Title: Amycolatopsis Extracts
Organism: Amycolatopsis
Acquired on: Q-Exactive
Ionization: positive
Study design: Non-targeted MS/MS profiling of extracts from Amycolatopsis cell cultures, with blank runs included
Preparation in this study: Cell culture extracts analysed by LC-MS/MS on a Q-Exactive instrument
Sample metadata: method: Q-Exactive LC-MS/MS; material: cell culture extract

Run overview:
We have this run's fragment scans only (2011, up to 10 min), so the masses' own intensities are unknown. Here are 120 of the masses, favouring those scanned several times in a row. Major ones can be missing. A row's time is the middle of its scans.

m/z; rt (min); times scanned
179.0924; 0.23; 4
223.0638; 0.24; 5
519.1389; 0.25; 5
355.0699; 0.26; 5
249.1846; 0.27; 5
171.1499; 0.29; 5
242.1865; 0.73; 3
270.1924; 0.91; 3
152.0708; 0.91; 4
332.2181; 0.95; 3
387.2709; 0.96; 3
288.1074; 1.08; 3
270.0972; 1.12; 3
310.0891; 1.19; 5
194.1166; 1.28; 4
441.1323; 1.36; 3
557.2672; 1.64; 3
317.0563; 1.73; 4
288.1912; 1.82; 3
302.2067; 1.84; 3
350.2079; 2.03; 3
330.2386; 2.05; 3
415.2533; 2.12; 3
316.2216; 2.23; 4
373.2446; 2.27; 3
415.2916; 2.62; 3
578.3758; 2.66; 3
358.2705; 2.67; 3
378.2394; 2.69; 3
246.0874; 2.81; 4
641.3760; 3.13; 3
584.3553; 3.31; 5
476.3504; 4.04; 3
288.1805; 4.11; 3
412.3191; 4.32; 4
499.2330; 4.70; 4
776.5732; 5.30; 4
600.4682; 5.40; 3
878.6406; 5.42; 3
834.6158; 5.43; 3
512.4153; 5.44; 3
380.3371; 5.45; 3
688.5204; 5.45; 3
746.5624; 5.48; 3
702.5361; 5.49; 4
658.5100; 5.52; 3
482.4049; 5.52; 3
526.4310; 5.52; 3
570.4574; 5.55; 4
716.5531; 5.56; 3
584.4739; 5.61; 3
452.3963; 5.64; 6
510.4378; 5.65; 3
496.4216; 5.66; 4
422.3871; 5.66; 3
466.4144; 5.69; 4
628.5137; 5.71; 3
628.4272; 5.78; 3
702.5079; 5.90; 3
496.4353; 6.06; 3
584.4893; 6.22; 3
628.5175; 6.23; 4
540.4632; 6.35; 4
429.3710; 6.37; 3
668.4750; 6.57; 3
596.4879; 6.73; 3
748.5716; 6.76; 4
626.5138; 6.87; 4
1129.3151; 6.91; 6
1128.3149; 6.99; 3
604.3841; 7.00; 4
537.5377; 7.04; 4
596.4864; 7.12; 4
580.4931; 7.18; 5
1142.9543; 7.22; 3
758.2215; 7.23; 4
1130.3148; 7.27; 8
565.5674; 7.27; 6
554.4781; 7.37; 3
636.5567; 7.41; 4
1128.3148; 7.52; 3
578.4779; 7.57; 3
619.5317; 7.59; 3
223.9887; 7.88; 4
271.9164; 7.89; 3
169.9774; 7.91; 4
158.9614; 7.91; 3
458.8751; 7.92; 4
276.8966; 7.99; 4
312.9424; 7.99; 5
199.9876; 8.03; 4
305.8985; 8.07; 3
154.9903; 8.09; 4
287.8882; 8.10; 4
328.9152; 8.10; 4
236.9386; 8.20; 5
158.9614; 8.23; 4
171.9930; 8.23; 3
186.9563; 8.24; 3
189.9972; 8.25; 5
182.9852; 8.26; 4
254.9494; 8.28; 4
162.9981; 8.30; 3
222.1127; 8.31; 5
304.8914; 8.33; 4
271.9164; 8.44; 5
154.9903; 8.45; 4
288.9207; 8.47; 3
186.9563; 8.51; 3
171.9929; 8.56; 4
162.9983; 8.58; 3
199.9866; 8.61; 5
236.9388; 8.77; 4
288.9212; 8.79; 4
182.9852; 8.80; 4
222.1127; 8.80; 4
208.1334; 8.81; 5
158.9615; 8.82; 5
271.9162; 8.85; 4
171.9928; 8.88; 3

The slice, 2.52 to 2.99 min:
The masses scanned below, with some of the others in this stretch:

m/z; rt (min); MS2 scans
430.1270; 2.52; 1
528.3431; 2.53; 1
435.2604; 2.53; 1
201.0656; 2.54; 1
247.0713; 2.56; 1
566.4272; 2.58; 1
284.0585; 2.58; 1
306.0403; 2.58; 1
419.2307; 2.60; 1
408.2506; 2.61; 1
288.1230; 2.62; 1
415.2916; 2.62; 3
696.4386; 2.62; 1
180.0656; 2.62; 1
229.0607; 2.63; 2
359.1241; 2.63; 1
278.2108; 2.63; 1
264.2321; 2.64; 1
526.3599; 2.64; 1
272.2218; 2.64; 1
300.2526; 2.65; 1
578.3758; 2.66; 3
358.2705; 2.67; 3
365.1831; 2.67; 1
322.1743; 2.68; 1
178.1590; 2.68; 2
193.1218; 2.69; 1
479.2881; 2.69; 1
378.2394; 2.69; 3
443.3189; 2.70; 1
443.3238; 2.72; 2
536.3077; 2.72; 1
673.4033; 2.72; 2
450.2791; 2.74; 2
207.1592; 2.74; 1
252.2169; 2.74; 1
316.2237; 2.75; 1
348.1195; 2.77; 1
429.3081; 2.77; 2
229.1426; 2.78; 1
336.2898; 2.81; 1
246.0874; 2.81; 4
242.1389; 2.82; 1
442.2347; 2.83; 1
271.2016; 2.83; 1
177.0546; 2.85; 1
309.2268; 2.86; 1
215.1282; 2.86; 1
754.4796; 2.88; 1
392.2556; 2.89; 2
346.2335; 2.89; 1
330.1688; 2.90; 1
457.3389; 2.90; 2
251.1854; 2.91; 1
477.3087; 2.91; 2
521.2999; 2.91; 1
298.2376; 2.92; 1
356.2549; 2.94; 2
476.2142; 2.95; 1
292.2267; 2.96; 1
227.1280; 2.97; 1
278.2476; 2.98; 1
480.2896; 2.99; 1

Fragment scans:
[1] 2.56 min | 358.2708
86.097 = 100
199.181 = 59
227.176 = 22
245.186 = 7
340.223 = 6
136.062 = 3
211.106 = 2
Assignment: Likely formula C18H35N3O4 ([M+H]+, ion C18H36N3O4+).
Candidates for C18H35N3O4 [M+H]+, with the chance of each:
  Leu-leu-leu, CC(C)CC(N)C(=O)NC(CC(C)C)C(=O)NC(CC(C)C)C(=O)O 0.15
  Ile-Ile-Ile, CCC(C)C(N)C(=O)NC(C(=O)NC(C(=O)O)C(C)CC)C(C)CC 0.04
  something else 0.81
Fragment ions:
  86.097 = C5H12N+
  199.181 = C11H23N2O+ loss of C7H13NO3
  227.176 = C12H23N2O2+ loss of C6H13NO2
  245.186 = C12H25N2O3+ loss of C6H11NO

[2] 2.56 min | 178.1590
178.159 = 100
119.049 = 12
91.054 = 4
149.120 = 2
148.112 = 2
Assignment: Ion formula probably C12H20N+. Possibly formed in the source.

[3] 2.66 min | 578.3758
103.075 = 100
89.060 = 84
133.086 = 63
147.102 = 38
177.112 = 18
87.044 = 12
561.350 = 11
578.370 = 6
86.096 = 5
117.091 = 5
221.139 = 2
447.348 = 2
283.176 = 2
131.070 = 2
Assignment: Likely COCCOCCOCCOCCOCCOCCOCCOCCOCCOCCOCCOCCO (C25H52O13, [M+NH4]+). Likely class: Organooxygen compounds.
Candidates for C25H52O13 [M+NH4]+, with the chance of each:
  COCCOCCOCCOCCOCCOCCOCCOCCOCCOCCOCCOCCO 0.70
  something else 0.30
Fragment ions:
  87.044 = C4H7O2+
  89.060 = C4H9O2+
  103.075 = C5H11O2+ (piece *CCOCCOC)
  117.091 = C6H13O2+
  133.086 = C6H13O3+
  147.102 = C7H15O3+ (piece *CCOCCOCCOC)
  177.112 = C8H17O4+
  561.350 = C25H53O13+ loss of NH3
  578.370 = C25H56NO13+ precursor

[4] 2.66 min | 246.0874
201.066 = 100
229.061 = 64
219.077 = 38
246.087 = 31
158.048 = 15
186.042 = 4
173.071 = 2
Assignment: Putatively Dipyrimicin B (C12H11N3O3, [M+H]+): COc1cc(C(N)=O)nc(-c2ccccn2)c1O Stereochemistry is not determined. Class: Organoheterocyclic compounds > Pyridines and derivatives.
Fragment ions:
  158.048 = C9H6N2O+•
  173.071 = C10H9N2O+ loss of C2H3NO2
  201.066 = C11H9N2O2+ loss of CH3NO
  219.077 = C11H11N2O3+ loss of HCN
  229.061 = C12H9N2O3+ loss of NH3
  246.087 = C12H12N3O3+ precursor

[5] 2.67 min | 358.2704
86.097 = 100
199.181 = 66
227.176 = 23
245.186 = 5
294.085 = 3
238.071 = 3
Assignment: Likely formula C18H35N3O4 ([M+H]+, ion C18H36N3O4+).
Candidates for C18H35N3O4 [M+H]+, with the chance of each:
  Leu-leu-leu, CC(C)CC(N)C(=O)NC(CC(C)C)C(=O)NC(CC(C)C)C(=O)O 0.15
  Ile-Ile-Ile, CCC(C)C(N)C(=O)NC(C(=O)NC(C(=O)O)C(C)CC)C(C)CC 0.04
  something else 0.81
Fragment ions:
  86.097 = C5H12N+
  199.181 = C11H23N2O+ loss of C7H13NO3
  227.176 = C12H23N2O2+ loss of C6H13NO2
  245.186 = C12H25N2O3+ loss of C6H11NO

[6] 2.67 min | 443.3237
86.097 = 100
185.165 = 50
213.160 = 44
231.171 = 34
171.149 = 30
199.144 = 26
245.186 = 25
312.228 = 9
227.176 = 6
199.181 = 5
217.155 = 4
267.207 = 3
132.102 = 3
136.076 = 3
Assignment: Likely formula C22H42N4O5 ([M+H]+, ion C22H43N4O5+).
Fragment ions:
  86.097 = C5H12N+
  171.149 = C9H19N2O+
  185.165 = C10H21N2O+
  199.144 = C10H19N2O2+
  199.181 = C11H23N2O+
  213.160 = C11H21N2O2+
  227.176 = C12H23N2O2+
  231.171 = C11H23N2O3+
  245.186 = C12H25N2O3+ loss of C10H18N2O2
  312.228 = C16H30N3O3+ loss of C6H13NO2

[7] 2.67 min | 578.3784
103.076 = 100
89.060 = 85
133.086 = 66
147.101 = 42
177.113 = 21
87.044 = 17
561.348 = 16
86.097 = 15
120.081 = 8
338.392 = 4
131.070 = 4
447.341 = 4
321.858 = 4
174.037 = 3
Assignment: Tentatively COCCOCCOCCOCCOCCOCCOCCOCCOCCOCCOCCOCCO (C25H52O13, [M+NH4]+). Likely class: Organooxygen compounds.
Candidates for C25H52O13 [M+NH4]+, with the chance of each:
  COCCOCCOCCOCCOCCOCCOCCOCCOCCOCCOCCOCCO 0.69
  something else 0.31
Fragment ions:
  87.044 = C4H7O2+
  89.060 = C4H9O2+
  103.076 = C5H11O2+
  131.070 = C6H11O3+
  133.086 = C6H13O3+
  147.101 = C7H15O3+
  177.113 = C8H17O4+
  561.348 = C25H53O13+ loss of NH3

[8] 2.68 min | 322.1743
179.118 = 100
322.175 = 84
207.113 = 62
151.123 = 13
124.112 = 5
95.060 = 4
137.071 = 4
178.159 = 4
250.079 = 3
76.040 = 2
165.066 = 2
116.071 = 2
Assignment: Likely formula C16H23N3O4 ([M+H]+, ion C16H24N3O4+). Likely class: Carboxylic acids and derivatives.
Fragment ions:
  95.060 = C5H7N2+
  124.112 = C8H14N+ loss of C8H10N2O4
  151.123 = C9H15N2+ loss of C7H9NO4
  179.118 = C10H15N2O+ loss of C6H9NO3
  207.113 = C11H15N2O2+ loss of C5H9NO2
  322.175 = C16H24N3O4+ precursor

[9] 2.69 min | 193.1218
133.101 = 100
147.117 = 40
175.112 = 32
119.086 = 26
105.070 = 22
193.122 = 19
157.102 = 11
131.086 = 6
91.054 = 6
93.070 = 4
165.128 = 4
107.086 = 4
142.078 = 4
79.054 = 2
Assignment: The ion is C12H17O2+.
Fragment ions:
  91.054 = C7H7+ loss of C5H10O2
  93.070 = C7H9+ loss of C5H8O2
  105.070 = C8H9+ loss of C4H8O2
  119.086 = C9H11+ loss of C3H6O2
  131.086 = C10H11+ loss of C2H6O2
  133.101 = C10H13+ loss of C2H4O2
  147.117 = C11H15+ loss of CH2O2
  157.102 = C12H13+ loss of 2 H2O
  165.128 = C11H17O+ loss of CO
  175.112 = C12H15O+ loss of H2O
  193.122 = C12H17O2+ precursor

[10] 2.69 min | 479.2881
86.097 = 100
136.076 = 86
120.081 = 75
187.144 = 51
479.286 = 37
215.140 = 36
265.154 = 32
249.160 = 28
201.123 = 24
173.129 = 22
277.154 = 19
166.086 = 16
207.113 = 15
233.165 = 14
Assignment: Likely formula C24H38N4O6 ([M+H]+, ion C24H39N4O6+). Likely class: Polypeptides.
Fragment ions:
  86.097 = C5H12N+
  120.081 = C8H10N+
  136.076 = C8H10NO+
  166.086 = C9H12NO2+
  173.129 = C8H17N2O2+
  187.144 = C9H19N2O2+
  201.123 = C9H17N2O3+
  207.113 = C11H15N2O2+
  215.140 = C10H19N2O3+
  233.165 = C14H21N2O+
  249.160 = C14H21N2O2+
  265.154 = C14H21N2O3+
  277.154 = C15H21N2O3+
  479.286 = C24H39N4O6+ precursor

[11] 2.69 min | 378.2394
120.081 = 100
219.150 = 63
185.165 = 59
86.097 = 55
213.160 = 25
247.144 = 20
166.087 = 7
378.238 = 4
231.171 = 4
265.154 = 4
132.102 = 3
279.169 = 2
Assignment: [M+H]+ of C20H31N3O4; a weak lead is Val-Leu-Phe, CC(C)CC(NC(=O)C(N)C(C)C)C(=O)NC(Cc1ccccc1)C(=O)O or something close to it. Likely class: Polypeptides.
Fragment ions:
  86.097 = C5H12N+
  120.081 = C8H10N+
  166.087 = C9H12NO2+
  185.165 = C10H21N2O+ loss of C10H11NO3
  213.160 = C11H21N2O2+ loss of C9H11NO2
  219.150 = C13H19N2O+ loss of C7H13NO3
  247.144 = C14H19N2O2+ loss of C6H13NO2
  378.238 = C20H32N3O4+ precursor

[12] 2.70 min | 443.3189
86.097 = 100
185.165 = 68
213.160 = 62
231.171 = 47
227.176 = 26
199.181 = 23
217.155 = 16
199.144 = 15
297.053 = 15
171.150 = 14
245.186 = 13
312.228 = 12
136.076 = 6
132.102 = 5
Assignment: Fragments with one fitting formula: 171.150 C9H19N2O+, 136.076 C8H10NO+, 86.097 C5H12N+.

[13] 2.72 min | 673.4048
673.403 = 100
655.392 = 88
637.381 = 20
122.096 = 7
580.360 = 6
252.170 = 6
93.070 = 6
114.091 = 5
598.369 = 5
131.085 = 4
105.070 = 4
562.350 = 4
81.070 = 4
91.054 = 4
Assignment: Fragments with one fitting formula: 122.096 C8H12N+, 114.091 C6H12NO+, 93.070 C7H9+.

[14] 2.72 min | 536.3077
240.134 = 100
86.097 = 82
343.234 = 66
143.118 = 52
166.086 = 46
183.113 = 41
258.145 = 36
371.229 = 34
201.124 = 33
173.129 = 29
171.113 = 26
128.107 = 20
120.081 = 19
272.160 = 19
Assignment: Likely formula C26H41N5O7 ([M+H]+, ion C26H42N5O7+). Likely class: Polypeptides.
Fragment ions:
  86.097 = C5H12N+
  120.081 = C8H10N+
  128.107 = C7H14NO+
  143.118 = C7H15N2O+
  166.086 = C9H12NO2+
  171.113 = C8H15N2O2+
  173.129 = C8H17N2O2+
  183.113 = C9H15N2O2+
  201.124 = C9H17N2O3+
  240.134 = C11H18N3O3+
  258.145 = C11H20N3O4+
  272.160 = C12H22N3O4+
  343.234 = C16H31N4O4+ loss of C10H11NO3
  371.229 = C17H31N4O5+ loss of C9H11NO2

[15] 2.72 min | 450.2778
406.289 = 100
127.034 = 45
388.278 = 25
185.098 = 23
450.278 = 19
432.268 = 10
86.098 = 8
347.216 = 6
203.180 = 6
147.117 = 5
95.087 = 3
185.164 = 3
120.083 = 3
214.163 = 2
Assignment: Mass differences fit H2O to 432.268, CO2 to 406.289.

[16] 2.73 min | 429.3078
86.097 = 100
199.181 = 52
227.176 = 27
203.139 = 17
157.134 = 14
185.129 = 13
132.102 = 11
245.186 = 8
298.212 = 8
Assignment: Likely formula C21H40N4O5 ([M+H]+, ion C21H41N4O5+). Likely class: Polypeptides.
Fragment ions:
  86.097 = C5H12N+
  132.102 = C6H14NO2+
  157.134 = C8H17N2O+
  185.129 = C9H17N2O2+
  199.181 = C11H23N2O+
  203.139 = C9H19N2O3+
  227.176 = C12H23N2O2+
  245.186 = C12H25N2O3+ loss of C9H16N2O2
  298.212 = C15H28N3O3+ loss of C6H13NO2

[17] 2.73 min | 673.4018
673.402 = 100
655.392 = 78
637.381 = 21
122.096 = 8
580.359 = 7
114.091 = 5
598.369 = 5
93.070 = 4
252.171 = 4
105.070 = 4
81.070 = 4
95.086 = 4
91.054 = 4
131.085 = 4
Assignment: Candidate ion formulas, none certain: C32H57N4O11+, score 0.27. Mass differences fit H2O to 655.392, 2 H2O to 637.381. Fragments with one fitting formula: 122.096 C8H12N+, 105.070 C8H9+, 93.070 C7H9+, 81.070 C6H9+.

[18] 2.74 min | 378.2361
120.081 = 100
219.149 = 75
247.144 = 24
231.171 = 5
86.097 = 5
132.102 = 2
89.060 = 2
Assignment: [M+H]+ of C20H31N3O4; a weak lead is Phe-Leu-Val, CC(C)CC(NC(=O)C(N)Cc1ccccc1)C(=O)NC(C(=O)O)C(C)C or something close to it.
Fragment ions:
  86.097 = C5H12N+
  120.081 = C8H10N+
  219.149 = C13H19N2O+ loss of C7H13NO3
  231.171 = C11H23N2O3+ loss of C9H9NO
  247.144 = C14H19N2O2+ loss of C6H13NO2

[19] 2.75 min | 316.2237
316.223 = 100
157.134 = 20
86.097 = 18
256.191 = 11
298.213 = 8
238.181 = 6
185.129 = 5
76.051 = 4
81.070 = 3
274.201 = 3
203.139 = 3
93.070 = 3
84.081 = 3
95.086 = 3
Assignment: Likely formula C15H29N3O4 ([M+H]+, ion C15H30N3O4+).
Candidates for C15H29N3O4 [M+H]+, with the chance of each:
  Leu-Ala-Leu, CC(C)CC(N)C(=O)NC(C)C(=O)NC(CC(C)C)C(=O)O 0.14
  Ala-Ile-Ile, CCC(C)C(NC(=O)C(NC(=O)C(C)N)C(C)CC)C(=O)O 0.08
  Ile-Ala-Ile, CCC(C)C(N)C(=O)NC(C)C(=O)NC(C(=O)O)C(C)CC 0.07
  Ala-Leu-Leu, CC(C)CC(NC(=O)C(CC(C)C)NC(=O)C(C)N)C(=O)O 0.06
  Ile-Ala-Leu, CCC(C)C(N)C(=O)NC(C)C(=O)NC(CC(C)C)C(=O)O 0.04
  something else 0.61
Fragment ions:
  81.070 = C6H9+
  84.081 = C5H10N+
  86.097 = C5H12N+
  93.070 = C7H9+
  95.086 = C7H11+
  157.134 = C8H17N2O+ loss of C7H13NO3
  185.129 = C9H17N2O2+ loss of C6H13NO2
  203.139 = C9H19N2O3+ loss of C6H11NO
  238.181 = C14H24NO2+ loss of CH6N2O2
  256.191 = C14H26NO3+ loss of CH4N2O
  274.201 = C14H28NO4+ loss of CH2N2
  298.213 = C15H28N3O3+ loss of H2O
  316.223 = C15H30N3O4+ precursor

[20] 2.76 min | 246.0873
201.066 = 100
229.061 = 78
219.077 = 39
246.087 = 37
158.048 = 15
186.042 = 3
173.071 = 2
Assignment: [M+H]+, C12H11N3O3, COc1cc(C(N)=O)nc(-c2ccccn2)c1O, Dipyrimicin B [level 2]. Class: Organoheterocyclic compounds > Pyridines and derivatives.
Fragment ions:
  158.048 = C9H6N2O+•
  173.071 = C10H9N2O+ loss of C2H3NO2
  201.066 = C11H9N2O2+ loss of CH3NO
  219.077 = C11H11N2O3+ loss of HCN
  229.061 = C12H9N2O3+ loss of NH3
  246.087 = C12H12N3O3+ precursor

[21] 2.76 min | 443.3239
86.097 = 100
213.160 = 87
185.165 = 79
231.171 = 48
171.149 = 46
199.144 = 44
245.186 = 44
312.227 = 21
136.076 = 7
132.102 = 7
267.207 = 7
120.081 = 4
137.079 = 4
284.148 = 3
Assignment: Likely formula C22H42N4O5 ([M+H]+, ion C22H43N4O5+).
Fragment ions:
  86.097 = C5H12N+
  120.081 = C8H10N+
  132.102 = C6H14NO2+
  136.076 = C8H10NO+
  171.149 = C9H19N2O+
  185.165 = C10H21N2O+
  199.144 = C10H19N2O2+
  213.160 = C11H21N2O2+
  231.171 = C11H23N2O3+
  245.186 = C12H25N2O3+ loss of C10H18N2O2
  267.207 = C15H27N2O2+ loss of C7H16N2O3
  312.227 = C16H30N3O3+ loss of C6H13NO2

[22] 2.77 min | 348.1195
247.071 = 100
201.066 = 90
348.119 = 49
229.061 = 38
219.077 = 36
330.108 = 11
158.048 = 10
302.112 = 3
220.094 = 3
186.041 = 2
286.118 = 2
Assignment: Likely formula C16H17N3O6 ([M+H]+, ion C16H18N3O6+).
Fragment ions:
  201.066 = C11H9N2O2+ loss of C5H9NO4
  219.077 = C11H11N2O3+ loss of C5H7NO3
  229.061 = C12H9N2O3+ loss of C4H9NO3
  247.071 = C12H11N2O4+ loss of C4H7NO2
  330.108 = C16H16N3O5+ loss of H2O
  348.119 = C16H18N3O6+ precursor

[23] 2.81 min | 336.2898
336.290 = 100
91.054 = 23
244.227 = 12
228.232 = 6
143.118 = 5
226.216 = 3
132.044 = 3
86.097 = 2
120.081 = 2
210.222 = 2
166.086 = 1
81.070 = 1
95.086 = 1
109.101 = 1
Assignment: Likely formula C21H38NO2 ([M]+, ion C21H38NO2+). Likely class: Benzene and substituted derivatives.
Candidates for C21H38NO2 [M]+, with the chance of each:
  C[N+](C)(CCCCCCCCCCC(O)CO)Cc1ccccc1 (in silico) 0.18
  something else 0.82
Fragment ions:
  81.070 = C6H9+
  86.097 = C5H12N+
  91.054 = C7H7+
  95.086 = C7H11+
  109.101 = C8H13+
  120.081 = C8H10N+
  166.086 = C9H12NO2+ loss of C12H26
  210.222 = C14H28N+ loss of C7H10O2
  226.216 = C14H28NO+ loss of C7H10O
  228.232 = C14H30NO+ loss of C7H8O
  244.227 = C14H30NO2+ loss of C7H8
  336.290 = C21H38NO2+ precursor

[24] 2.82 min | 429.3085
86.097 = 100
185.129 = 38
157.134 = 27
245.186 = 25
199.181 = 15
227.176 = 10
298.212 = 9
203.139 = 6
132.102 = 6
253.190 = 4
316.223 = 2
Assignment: Likely formula C21H40N4O5 ([M+H]+, ion C21H41N4O5+). Likely class: Polypeptides.
Fragment ions:
  86.097 = C5H12N+
  132.102 = C6H14NO2+
  157.134 = C8H17N2O+
  185.129 = C9H17N2O2+
  199.181 = C11H23N2O+
  203.139 = C9H19N2O3+
  227.176 = C12H23N2O2+
  245.186 = C12H25N2O3+ loss of C9H16N2O2
  298.212 = C15H28N3O3+ loss of C6H13NO2

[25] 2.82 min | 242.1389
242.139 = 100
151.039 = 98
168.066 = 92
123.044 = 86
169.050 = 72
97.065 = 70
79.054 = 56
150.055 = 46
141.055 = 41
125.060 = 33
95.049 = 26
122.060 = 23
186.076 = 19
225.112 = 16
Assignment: The ion is C12H20NO4+.
Fragment ions:
  79.054 = C6H7+ loss of C6H13NO4
  95.049 = C6H7O+ loss of C6H13NO3
  97.065 = C6H9O+ loss of C6H11NO3
  122.060 = C7H8NO+ loss of C5H12O3
  123.044 = C7H7O2+ loss of C5H13NO2
  125.060 = C7H9O2+ loss of C5H11NO2
  141.055 = C7H9O3+ loss of C5H11NO
  168.066 = C8H10NO3+ loss of C4H10O
  169.050 = C8H9O4+ loss of C4H11N
  186.076 = C8H12NO4+ loss of C4H8
  225.112 = C12H17O4+ loss of NH3
  242.139 = C12H20NO4+ precursor

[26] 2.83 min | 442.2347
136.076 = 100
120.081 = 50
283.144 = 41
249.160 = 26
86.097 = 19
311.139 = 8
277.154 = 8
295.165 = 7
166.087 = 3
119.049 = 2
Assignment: Likely formula C24H31N3O5 ([M+H]+, ion C24H32N3O5+). Likely class: Carboxylic acids and derivatives.
Candidates for C24H31N3O5 [M+H]+, with the chance of each:
  Tyr-Phe-Leu, CC(C)CC(NC(=O)C(Cc1ccccc1)NC(=O)C(N)Cc1ccc(O)cc1)C(=O)O 0.09
  Phe-Tyr-Leu, CC(C)CC(NC(=O)C(Cc1ccc(O)cc1)NC(=O)C(N)Cc1ccccc1)C(=O)O 0.08
  Phe-Tyr-Ile, CCC(C)C(NC(=O)C(Cc1ccc(O)cc1)NC(=O)C(N)Cc1ccccc1)C(=O)O 0.06
  Tyr-Phe-Ile, CCC(C)C(NC(=O)C(Cc1ccccc1)NC(=O)C(N)Cc1ccc(O)cc1)C(=O)O 0.04
  something else 0.73
Fragment ions:
  86.097 = C5H12N+
  120.081 = C8H10N+
  136.076 = C8H10NO+
  249.160 = C14H21N2O2+ loss of C10H11NO3
  277.154 = C15H21N2O3+ loss of C9H11NO2
  283.144 = C17H19N2O2+ loss of C7H13NO3
  295.165 = C15H23N2O4+ loss of C9H9NO
  311.139 = C18H19N2O3+ loss of C6H13NO2

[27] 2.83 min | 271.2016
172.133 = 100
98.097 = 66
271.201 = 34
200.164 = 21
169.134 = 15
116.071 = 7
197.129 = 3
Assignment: Ion formula probably C14H27N2O3+. Likely class: Carboxylic acids and derivatives.
Fragment ions:
  98.097 = C6H12N+ loss of C8H15NO3
  116.071 = C5H10NO2+ loss of C9H17NO
  169.134 = C9H17N2O+ loss of C5H10O2
  172.133 = C9H18NO2+ loss of C5H9NO
  200.164 = C11H22NO2+ loss of C3H5NO
  271.201 = C14H27N2O3+ precursor

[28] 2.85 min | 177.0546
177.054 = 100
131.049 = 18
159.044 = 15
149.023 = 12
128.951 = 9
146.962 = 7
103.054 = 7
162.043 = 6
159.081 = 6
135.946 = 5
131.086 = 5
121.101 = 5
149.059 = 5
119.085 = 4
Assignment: Likely formula C10H8O3 ([M+H]+, ion C10H9O3+).

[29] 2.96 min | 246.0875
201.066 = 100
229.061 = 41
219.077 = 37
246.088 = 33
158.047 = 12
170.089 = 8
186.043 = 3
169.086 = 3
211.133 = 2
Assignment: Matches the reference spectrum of Dipyrimicin B. Formula C12H11N3O3, ion [M+H]+, structure c1ccnc(-c2nc(C(N)=O)cc(OC)c2O)c1. Class: Organoheterocyclic compounds > Pyridines and derivatives.
Fragment ions:
  158.047 = C9H6N2O+•
  201.066 = C11H9N2O2+ loss of CH3NO
  219.077 = C11H11N2O3+ loss of HCN
  229.061 = C12H9N2O3+ loss of NH3
  246.088 = C12H12N3O3+ precursor

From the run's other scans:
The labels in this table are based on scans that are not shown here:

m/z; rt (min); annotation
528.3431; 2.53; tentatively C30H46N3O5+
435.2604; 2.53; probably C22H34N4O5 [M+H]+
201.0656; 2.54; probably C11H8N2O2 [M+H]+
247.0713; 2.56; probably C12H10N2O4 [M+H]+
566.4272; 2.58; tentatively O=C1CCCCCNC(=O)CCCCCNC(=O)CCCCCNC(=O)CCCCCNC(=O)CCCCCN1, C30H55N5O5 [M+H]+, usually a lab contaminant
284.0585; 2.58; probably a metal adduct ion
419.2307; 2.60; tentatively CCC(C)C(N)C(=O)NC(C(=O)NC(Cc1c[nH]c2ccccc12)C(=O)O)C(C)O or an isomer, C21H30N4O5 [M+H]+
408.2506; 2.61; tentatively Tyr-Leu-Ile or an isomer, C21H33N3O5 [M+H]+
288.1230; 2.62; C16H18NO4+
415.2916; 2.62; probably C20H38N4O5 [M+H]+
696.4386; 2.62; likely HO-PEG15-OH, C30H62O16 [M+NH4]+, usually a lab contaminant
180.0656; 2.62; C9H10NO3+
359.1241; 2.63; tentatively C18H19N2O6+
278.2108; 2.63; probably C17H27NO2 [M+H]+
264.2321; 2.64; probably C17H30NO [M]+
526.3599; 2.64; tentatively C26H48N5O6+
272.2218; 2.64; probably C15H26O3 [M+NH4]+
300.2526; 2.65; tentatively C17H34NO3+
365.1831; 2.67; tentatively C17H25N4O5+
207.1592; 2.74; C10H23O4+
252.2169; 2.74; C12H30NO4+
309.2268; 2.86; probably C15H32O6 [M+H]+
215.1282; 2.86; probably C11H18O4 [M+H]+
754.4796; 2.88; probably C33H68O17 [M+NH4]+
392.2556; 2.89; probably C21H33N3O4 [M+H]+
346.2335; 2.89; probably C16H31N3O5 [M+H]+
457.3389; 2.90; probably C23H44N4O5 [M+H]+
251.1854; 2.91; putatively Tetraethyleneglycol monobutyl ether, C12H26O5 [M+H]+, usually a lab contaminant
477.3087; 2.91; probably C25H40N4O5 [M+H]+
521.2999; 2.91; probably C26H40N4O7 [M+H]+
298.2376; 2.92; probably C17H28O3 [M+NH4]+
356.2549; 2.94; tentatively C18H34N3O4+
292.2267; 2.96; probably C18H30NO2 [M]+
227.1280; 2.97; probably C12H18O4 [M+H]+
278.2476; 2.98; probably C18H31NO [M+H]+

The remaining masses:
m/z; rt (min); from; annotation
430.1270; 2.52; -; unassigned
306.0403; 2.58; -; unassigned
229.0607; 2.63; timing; probably [M+H-H2O]+ of the molecule that gives 247.0713 (C12H10N2O4)
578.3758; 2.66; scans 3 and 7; likely COCCOCCOCCOCCOCCOCCOCCOCCOCCOCCOCCOCCO, C25H52O13 [M+NH4]+, usually a lab contaminant
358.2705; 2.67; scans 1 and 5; probably C18H35N3O4 [M+H]+
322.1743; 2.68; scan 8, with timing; probably C16H23N3O4 [M+H]+, though it may just be [M+2Na-H]+ of the molecule that gives 278.2108 (C17H27NO2)
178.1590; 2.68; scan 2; tentatively C12H20N+
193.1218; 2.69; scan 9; C12H17O2+
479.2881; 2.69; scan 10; probably C24H38N4O6 [M+H]+
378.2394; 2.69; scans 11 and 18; tentatively Val-Leu-Phe or an isomer, C20H31N3O4 [M+H]+
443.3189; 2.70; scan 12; unassigned
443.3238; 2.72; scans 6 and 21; probably C22H42N4O5 [M+H]+
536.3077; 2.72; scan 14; probably C26H41N5O7 [M+H]+
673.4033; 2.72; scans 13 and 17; unassigned
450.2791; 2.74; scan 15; unassigned
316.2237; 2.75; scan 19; probably C15H29N3O4 [M+H]+
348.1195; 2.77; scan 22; probably C16H17N3O6 [M+H]+
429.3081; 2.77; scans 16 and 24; probably C21H40N4O5 [M+H]+
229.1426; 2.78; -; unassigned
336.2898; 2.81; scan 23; probably C21H38NO2 [M]+
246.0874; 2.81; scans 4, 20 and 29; putatively Dipyrimicin B, C12H11N3O3 [M+H]+
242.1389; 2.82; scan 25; C12H20NO4+
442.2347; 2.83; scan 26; probably C24H31N3O5 [M+H]+
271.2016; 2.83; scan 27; tentatively C14H27N2O3+
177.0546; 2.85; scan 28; probably C10H8O3 [M+H]+
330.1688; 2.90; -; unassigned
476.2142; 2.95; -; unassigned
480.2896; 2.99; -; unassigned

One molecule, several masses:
- At 2.56 min, 2 masses probably come from one molecule, C12H10N2O4: 247.0713 [M+H]+ and 229.0607 [M+H-H2O]+.